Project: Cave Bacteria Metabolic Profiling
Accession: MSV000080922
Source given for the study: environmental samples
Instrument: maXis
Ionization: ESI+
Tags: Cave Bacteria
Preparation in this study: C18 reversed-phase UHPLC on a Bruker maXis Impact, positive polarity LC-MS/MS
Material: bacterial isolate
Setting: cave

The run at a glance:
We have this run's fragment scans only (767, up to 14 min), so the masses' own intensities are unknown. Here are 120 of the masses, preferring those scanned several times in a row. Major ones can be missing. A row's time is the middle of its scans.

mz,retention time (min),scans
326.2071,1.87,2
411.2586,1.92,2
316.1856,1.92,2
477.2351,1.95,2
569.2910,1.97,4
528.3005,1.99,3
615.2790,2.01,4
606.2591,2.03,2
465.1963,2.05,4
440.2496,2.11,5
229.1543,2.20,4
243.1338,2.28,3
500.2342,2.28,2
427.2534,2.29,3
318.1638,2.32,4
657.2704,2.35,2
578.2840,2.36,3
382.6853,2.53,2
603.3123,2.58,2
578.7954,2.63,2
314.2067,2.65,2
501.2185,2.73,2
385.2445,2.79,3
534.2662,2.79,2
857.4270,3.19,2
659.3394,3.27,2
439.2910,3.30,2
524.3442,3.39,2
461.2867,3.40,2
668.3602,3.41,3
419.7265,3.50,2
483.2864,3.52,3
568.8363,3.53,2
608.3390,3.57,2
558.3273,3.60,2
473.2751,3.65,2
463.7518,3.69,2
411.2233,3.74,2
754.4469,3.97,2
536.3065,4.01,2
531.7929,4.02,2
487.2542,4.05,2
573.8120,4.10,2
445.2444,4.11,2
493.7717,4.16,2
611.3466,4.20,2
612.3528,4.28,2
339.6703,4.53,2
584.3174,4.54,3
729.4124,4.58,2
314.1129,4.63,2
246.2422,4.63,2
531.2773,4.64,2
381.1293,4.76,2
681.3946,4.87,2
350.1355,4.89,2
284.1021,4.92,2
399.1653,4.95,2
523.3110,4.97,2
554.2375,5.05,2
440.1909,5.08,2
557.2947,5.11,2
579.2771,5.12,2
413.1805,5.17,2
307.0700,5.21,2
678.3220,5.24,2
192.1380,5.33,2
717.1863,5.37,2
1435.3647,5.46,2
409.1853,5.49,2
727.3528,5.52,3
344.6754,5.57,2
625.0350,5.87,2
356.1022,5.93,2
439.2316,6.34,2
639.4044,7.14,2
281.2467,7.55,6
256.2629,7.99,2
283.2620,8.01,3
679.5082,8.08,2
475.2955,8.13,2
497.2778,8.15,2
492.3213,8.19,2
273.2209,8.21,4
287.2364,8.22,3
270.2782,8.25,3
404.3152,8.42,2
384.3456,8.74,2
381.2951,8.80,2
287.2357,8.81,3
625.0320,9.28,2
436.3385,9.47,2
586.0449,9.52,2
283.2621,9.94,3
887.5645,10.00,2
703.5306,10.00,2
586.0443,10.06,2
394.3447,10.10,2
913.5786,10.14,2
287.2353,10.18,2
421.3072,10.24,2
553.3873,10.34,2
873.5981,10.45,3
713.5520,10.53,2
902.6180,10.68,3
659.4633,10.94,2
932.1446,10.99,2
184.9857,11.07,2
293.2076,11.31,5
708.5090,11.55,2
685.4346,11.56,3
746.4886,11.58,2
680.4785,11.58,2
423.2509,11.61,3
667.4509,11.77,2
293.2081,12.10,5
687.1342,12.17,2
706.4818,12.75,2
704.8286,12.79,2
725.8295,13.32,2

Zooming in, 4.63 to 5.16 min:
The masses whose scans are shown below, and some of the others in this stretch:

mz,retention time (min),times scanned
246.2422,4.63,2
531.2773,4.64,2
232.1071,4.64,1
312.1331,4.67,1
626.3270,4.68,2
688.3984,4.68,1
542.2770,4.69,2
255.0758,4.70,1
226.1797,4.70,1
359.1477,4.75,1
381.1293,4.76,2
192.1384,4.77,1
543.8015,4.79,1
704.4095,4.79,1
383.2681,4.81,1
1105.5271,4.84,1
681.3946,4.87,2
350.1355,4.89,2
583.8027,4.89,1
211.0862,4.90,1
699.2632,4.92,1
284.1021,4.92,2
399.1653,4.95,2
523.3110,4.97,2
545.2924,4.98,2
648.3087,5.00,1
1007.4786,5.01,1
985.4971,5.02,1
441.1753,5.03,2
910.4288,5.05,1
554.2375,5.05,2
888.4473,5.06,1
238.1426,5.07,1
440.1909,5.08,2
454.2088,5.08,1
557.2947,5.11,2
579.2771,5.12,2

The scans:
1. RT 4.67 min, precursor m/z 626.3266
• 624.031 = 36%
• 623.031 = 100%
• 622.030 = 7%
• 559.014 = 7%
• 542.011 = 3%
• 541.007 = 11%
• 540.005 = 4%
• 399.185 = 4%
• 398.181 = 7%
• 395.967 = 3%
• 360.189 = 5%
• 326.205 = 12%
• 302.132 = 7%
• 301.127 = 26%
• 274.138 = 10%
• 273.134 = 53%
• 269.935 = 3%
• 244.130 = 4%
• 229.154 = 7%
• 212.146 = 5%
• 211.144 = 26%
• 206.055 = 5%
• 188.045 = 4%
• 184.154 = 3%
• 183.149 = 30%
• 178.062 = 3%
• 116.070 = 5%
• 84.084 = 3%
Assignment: C31H44N7O7+; most likely C31H43N7O7 as [M+H]+. No structure assigned. Some main peaks are unassigned, so the spectrum may be mixed.

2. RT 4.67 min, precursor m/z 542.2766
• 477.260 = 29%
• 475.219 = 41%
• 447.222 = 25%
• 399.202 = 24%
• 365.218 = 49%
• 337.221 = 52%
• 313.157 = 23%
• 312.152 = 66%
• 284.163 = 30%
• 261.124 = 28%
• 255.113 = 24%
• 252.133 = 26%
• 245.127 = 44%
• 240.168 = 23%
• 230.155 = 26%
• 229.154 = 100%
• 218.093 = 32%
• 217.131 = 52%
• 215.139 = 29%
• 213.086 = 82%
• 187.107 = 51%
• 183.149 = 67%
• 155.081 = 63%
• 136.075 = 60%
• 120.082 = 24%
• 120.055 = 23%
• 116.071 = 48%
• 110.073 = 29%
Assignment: Low-mass fragments fit 116.071 C5H10NO2+.

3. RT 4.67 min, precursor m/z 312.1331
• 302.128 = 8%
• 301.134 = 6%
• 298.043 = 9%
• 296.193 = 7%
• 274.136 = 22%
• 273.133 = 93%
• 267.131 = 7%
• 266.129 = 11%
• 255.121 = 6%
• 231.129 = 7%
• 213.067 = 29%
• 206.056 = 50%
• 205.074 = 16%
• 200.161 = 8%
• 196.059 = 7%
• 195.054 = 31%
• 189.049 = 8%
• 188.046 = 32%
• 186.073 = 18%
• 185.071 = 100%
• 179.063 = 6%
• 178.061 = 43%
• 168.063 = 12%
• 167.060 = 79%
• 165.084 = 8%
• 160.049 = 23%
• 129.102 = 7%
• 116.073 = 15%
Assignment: Tentatively CC(C)C(NC(=O)c1cc2c(cn1)[nH]c1ccccc12)C(=O)O (C17H17N3O3, [M+H]+).
Candidates for C17H17N3O3 [M+H]+, with the chance of each:
- CC(C)C(NC(=O)c1cc2c(cn1)[nH]c1ccccc12)C(=O)O (0.69)
- something else (0.31)
Fragment ions:
- 116.073 C5H10NO2+
- 160.049 C8H6N3O+
- 167.060 C11H7N2+
- 178.061 C8H8N3O2+
- 185.071 C11H9N2O+
- 188.046 C9H6N3O2+
- 195.054 C12H7N2O+
- 206.056 C9H8N3O3+
- 213.067 C12H9N2O2+
- 266.129 C16H16N3O+

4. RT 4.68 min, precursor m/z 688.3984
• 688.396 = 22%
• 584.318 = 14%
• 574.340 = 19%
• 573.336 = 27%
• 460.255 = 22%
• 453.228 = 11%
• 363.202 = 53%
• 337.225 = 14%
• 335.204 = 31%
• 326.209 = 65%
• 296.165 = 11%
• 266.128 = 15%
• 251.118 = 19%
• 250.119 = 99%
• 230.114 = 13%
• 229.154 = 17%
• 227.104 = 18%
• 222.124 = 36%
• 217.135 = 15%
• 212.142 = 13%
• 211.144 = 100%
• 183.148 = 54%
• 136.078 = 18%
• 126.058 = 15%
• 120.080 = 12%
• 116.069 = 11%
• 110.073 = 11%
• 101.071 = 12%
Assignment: Tentative composition C34H54N7O8+.
Fragment ions:
- 101.071 C4H9N2O+
- 120.080 C8H10N+
- 136.078 C8H10NO+
- 183.148 C10H19N2O+
- 211.144 C11H19N2O2+
- 217.135 C13H17N2O+
- 222.124 C11H16N3O2+
- 229.154 C11H21N2O3+
- 250.119 C12H16N3O3+
- 251.118 C16H15N2O+
- 688.396 precursor

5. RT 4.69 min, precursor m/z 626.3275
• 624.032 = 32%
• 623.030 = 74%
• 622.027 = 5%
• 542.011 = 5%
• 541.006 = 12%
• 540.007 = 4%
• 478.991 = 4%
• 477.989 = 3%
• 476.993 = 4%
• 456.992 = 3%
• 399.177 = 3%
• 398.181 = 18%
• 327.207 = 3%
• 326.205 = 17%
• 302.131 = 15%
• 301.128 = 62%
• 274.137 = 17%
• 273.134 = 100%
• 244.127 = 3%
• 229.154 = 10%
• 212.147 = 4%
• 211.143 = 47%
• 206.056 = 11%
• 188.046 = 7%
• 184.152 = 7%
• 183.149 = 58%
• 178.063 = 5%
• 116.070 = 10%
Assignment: C31H44N7O7+; most likely C31H43N7O7 as [M+H]+. No structure assigned.
Fragment ions:
- 183.149 C10H19N2O+
- 188.046 C9H6N3O2+
- 206.056 C9H8N3O3+
- 211.143 C11H19N2O2+
- 229.154 C11H21N2O3+

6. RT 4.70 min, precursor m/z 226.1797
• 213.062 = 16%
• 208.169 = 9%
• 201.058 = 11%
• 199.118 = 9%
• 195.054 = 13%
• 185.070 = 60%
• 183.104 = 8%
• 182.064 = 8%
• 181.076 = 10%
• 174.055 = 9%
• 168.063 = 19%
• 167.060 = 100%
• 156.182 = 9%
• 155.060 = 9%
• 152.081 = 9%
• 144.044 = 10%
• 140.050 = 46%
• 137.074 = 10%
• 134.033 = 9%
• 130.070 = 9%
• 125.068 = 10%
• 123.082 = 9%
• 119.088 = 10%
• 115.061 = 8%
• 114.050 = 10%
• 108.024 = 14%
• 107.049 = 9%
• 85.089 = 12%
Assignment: Tentative composition C13H24NO2+. Some main peaks are unassigned, so the spectrum may be mixed.

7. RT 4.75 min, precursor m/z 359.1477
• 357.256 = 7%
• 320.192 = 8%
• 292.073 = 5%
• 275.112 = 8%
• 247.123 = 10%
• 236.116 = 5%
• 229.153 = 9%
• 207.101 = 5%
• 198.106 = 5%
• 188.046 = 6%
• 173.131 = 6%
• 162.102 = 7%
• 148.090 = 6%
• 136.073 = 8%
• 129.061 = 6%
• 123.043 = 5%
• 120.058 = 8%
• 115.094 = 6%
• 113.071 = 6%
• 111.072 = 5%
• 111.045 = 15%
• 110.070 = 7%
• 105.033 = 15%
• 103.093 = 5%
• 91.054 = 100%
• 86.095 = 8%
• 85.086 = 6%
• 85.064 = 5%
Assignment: Tentative composition C20H23O6+.
Candidates for C20H22O6 [M+H]+, with the chance of each:
- OCC(O)C1OC(c2ccccc2)OC2COC(c3ccccc3)OC21 (0.19)
- OCC1OC(c2ccccc2)OC2C(CO)OC(c3ccccc3)OC12 (0.07)
- something else (0.74)
Fragment ions:
- 85.064 C5H9O+
- 91.054 C7H7+
- 105.033 C7H5O+
- 111.045 C6H7O2+
- 123.043 C7H7O2+
- 173.131 C13H17+
- 207.101 C12H15O3+

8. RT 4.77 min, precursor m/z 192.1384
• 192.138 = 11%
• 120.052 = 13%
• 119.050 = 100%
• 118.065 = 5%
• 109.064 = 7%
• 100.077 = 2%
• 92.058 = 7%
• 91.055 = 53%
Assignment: Ion formula C12H18NO+; adduct and structure open.
Fragment ions:
- 91.055 C7H7+
- 109.064 C7H9O+
- 118.065 C8H8N+
- 119.050 C8H7O+
- 192.138 precursor

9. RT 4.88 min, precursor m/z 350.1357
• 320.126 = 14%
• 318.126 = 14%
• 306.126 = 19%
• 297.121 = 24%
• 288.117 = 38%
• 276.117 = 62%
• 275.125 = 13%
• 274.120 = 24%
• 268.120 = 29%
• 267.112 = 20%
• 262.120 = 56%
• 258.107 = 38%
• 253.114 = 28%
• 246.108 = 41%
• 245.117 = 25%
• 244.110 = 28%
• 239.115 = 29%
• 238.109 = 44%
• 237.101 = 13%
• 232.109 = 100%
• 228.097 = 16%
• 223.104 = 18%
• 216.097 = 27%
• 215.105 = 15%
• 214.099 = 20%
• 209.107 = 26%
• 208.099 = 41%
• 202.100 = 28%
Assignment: Neutral losses: CH2O to 320.126. Ranked ion formulas (unconfirmed): C16H20N3O6+, score 0.30.

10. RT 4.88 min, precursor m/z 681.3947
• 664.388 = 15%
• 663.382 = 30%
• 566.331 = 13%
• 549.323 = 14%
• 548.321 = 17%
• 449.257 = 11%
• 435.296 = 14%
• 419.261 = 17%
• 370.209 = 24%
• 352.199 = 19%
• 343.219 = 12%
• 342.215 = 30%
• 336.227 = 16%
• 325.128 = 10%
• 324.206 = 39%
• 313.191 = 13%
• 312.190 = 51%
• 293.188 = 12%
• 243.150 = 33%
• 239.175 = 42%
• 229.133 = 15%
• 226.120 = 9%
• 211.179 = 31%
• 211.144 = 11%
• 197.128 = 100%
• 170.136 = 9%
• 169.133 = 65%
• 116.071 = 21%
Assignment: Neutral losses: H2O to 663.382. Low-mass fragments fit 116.071 C5H10NO2+. Ranked ion formulas (unconfirmed): C35H57N2O11+, score 0.10.

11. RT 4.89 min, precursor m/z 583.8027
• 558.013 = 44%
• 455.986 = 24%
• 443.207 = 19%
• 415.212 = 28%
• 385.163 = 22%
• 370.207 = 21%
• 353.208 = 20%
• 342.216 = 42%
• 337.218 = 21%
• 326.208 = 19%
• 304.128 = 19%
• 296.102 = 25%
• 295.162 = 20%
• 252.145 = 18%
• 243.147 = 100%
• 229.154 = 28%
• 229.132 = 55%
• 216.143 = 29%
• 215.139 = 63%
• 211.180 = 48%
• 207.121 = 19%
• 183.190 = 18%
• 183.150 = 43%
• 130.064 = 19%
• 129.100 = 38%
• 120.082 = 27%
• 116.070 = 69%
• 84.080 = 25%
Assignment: Low-mass fragments fit 116.070 C5H10NO2+, 84.080 C5H10N+. Often a marker: 84.080 (lysine or pipecolate immonium); isomers are possible.

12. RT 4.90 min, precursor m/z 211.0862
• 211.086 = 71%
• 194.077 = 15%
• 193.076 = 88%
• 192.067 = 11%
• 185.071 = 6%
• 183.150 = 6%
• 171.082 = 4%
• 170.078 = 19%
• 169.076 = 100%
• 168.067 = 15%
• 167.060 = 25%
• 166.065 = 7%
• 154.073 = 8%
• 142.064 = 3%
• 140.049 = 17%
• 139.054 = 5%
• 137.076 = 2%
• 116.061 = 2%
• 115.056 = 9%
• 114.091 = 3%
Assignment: Level 3: C13H10N2O | [M+H]+ | 1-acetyl beta carboline or isomer | CC(=O)c1nccc2c1[nH]c1ccccc12. Class: Alkaloids and derivatives > Harmala alkaloids.
Fragment ions:
- 166.065 C12H8N+
- 167.060 C11H7N2+
- 169.076 C11H9N2+
- 185.071 C11H9N2O+
- 193.076 C13H9N2+
- 211.086 precursor

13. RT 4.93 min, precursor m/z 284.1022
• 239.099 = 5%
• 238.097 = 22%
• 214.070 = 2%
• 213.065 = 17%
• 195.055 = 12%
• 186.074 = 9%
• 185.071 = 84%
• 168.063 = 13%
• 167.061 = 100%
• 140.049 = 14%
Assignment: Tentatively 2-(9H-pyrido[3,4-b]indole-3-carbonylamino)propanoic acid, CC(NC(=O)c1cc2c(cn1)[nH]c1ccccc12)C(=O)O (C15H13N3O3, [M+H]+). Class: Indoles and derivatives.
Candidates for C15H13N3O3 [M+H]+, with the chance of each:
- 2-(9H-pyrido[3,4-b]indole-3-carbonylamino)propanoic acid, CC(NC(=O)c1cc2c(cn1)[nH]c1ccccc12)C(=O)O (0.51)
- CC(NC(=O)c1nccc2c1[nH]c1ccccc12)C(=O)O (in silico) (0.08)
- something else (0.41)
Fragment ions:
- 140.049 C10H6N+
- 167.061 C11H7N2+
- 185.071 C11H9N2O+
- 195.055 C12H7N2O+
- 213.065 C12H9N2O2+
- 238.097 C14H12N3O+

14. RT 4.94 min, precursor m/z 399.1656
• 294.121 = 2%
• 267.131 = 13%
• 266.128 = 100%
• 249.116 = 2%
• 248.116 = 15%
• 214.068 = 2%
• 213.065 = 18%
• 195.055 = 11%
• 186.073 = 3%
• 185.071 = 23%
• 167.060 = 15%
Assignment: C20H23N4O5+; most likely C20H22N4O5 as [M+H]+. No structure assigned.
Candidates for C20H22N4O5 [M+H]+, with the chance of each:
- CC(C)C(NC(=O)c1cc2c(cn1)[nH]c1ccccc12)C(=O)NC(CO)C(=O)O (in silico) (0.20)
- something else (0.80)
Fragment ions:
- 167.060 C11H7N2+
- 185.071 C11H9N2O+
- 195.055 C12H7N2O+
- 213.065 C12H9N2O2+
- 266.128 C16H16N3O+

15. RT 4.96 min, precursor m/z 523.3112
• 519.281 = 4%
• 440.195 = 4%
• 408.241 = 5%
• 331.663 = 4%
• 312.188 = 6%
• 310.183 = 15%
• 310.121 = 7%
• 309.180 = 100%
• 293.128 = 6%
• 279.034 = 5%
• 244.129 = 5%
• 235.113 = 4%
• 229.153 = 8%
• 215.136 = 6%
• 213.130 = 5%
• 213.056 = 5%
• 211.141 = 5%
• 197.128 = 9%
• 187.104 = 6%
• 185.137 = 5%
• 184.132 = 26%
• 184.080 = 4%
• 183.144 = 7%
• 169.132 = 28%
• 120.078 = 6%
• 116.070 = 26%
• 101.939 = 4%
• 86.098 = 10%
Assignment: Low-mass fragments fit 116.070 C5H10NO2+, 86.098 C5H12N+.

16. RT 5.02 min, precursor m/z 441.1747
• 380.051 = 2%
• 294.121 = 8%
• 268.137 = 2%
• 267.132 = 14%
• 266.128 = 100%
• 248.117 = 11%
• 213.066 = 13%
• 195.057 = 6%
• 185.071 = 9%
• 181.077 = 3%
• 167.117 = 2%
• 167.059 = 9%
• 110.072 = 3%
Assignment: C22H25N4O6+; most likely C22H24N4O6 as [M+H]+. No structure assigned. Class: Carboxylic acids and derivatives.
Candidates for C22H24N4O6 [M+H]+, with the chance of each:
- CC(C)C(NC(=O)c1cc2c(cn1)[nH]c1ccccc12)C(=O)NC(CCC(=O)O)C(=O)O (in silico) (0.22)
- something else (0.78)
Fragment ions:
- 167.059 C11H7N2+
- 185.071 C11H9N2O+
- 195.057 C12H7N2O+
- 213.066 C12H9N2O2+
- 248.117 C16H14N3+
- 266.128 C16H16N3O+

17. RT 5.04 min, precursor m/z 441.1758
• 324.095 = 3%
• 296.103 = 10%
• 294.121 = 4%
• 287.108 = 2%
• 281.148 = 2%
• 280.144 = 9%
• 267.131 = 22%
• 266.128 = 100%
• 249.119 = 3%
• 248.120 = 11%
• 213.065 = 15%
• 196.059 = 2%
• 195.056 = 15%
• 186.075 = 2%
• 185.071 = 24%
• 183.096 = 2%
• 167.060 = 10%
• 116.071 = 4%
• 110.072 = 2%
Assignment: C22H25N4O6+; most likely C22H24N4O6 as [M+H]+. No structure assigned.
Candidates for C22H24N4O6 [M+H]+, with the chance of each:
- CC(C)C(NC(=O)c1cc2c(cn1)[nH]c1ccccc12)C(=O)NC(CCC(=O)O)C(=O)O (in silico) (0.22)
- something else (0.78)
Fragment ions:
- 167.060 C11H7N2+
- 185.071 C11H9N2O+
- 195.056 C12H7N2O+
- 213.065 C12H9N2O2+
- 248.120 C16H14N3+
- 266.128 C16H16N3O+
- 280.144 C17H18N3O+
- 296.103 C16H14N3O3+

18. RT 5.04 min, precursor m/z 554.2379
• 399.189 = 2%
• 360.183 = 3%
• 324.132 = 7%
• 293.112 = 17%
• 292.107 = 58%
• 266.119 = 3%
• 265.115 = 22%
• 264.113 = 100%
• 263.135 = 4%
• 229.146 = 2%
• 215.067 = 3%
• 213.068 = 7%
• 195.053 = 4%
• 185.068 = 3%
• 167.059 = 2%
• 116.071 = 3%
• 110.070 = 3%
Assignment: Tentative composition C31H32N5O5+.
Fragment ions:
- 264.113 C16H14N3O+

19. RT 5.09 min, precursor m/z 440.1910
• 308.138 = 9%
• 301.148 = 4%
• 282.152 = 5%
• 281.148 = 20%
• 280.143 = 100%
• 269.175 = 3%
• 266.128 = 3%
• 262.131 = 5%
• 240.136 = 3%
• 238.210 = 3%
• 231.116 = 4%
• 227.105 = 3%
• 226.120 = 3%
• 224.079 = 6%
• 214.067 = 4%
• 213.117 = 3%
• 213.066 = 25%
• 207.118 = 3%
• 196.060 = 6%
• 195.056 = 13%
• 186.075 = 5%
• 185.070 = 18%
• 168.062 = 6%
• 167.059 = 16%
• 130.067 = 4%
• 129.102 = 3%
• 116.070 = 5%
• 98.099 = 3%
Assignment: C22H26N5O5+; most likely C22H25N5O5 as [M+H]+. No structure assigned.
Candidates for C22H25N5O5 [M+H]+, with the chance of each:
- CC(C)CC(NC(=O)c1cc2c(cn1)[nH]c1ccccc12)C(=O)NC(CC(N)=O)C(=O)O (in silico) (0.18)
- something else (0.82)
Fragment ions:
- 116.070 C5H10NO2+
- 130.067 C9H8N+
- 167.059 C11H7N2+
- 185.070 C11H9N2O+
- 195.056 C12H7N2O+
- 213.066 C12H9N2O2+
- 262.131 C12H16N5O2+

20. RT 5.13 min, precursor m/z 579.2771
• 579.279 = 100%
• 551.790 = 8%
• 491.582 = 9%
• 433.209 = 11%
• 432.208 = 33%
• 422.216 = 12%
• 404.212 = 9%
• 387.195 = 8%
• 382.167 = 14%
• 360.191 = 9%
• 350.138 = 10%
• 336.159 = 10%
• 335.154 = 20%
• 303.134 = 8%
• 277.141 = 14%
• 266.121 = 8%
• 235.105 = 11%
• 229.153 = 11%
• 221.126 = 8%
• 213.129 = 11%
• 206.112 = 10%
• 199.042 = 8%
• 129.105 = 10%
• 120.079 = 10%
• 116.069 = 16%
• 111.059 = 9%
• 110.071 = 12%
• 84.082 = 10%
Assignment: Low-mass fragments fit 116.069 C5H10NO2+, 84.082 C5H10N+. Often a marker: 84.082 (lysine or pipecolate immonium); isomers are possible.

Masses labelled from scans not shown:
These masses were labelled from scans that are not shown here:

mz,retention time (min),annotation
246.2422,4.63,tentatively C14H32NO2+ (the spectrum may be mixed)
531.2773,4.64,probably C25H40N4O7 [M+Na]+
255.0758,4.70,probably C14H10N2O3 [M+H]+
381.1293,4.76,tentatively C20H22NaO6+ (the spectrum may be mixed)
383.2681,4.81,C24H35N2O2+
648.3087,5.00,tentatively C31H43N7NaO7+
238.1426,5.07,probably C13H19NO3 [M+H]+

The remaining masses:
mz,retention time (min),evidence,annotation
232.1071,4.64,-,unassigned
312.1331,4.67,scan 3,"tentatively CC(C)C(NC(=O)c1cc2c(cn1)[nH]c1ccccc12)C(=O)O, C17H17N3O3 [M+H]+"
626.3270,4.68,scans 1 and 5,probably C31H43N7O7 [M+H]+ (the spectrum may be mixed)
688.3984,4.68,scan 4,tentatively C34H54N7O8+
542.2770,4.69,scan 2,unassigned
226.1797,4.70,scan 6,tentatively C13H24NO2+ (the spectrum may be mixed)
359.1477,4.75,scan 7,tentatively C20H23O6+
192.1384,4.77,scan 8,C12H18NO+
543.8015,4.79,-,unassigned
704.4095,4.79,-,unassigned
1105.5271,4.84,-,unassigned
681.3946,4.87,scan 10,unassigned
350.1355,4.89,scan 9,unassigned
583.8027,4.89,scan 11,unassigned
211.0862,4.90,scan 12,"tentatively 1-acetyl beta carboline or an isomer, C13H10N2O [M+H]+"
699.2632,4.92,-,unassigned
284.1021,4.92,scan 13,"tentatively 2-(9H-pyrido[3,4-b]indole-3-carbonylamino)propanoic acid, C15H13N3O3 [M+H]+"
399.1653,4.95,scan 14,probably C20H22N4O5 [M+H]+
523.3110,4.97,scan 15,unassigned
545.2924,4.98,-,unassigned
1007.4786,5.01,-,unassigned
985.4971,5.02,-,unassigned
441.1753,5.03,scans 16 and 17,probably C22H24N4O6 [M+H]+
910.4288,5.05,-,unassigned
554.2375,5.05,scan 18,tentatively C31H32N5O5+
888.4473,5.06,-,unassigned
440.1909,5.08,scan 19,probably C22H25N5O5 [M+H]+
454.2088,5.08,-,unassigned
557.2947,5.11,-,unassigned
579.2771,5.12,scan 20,unassigned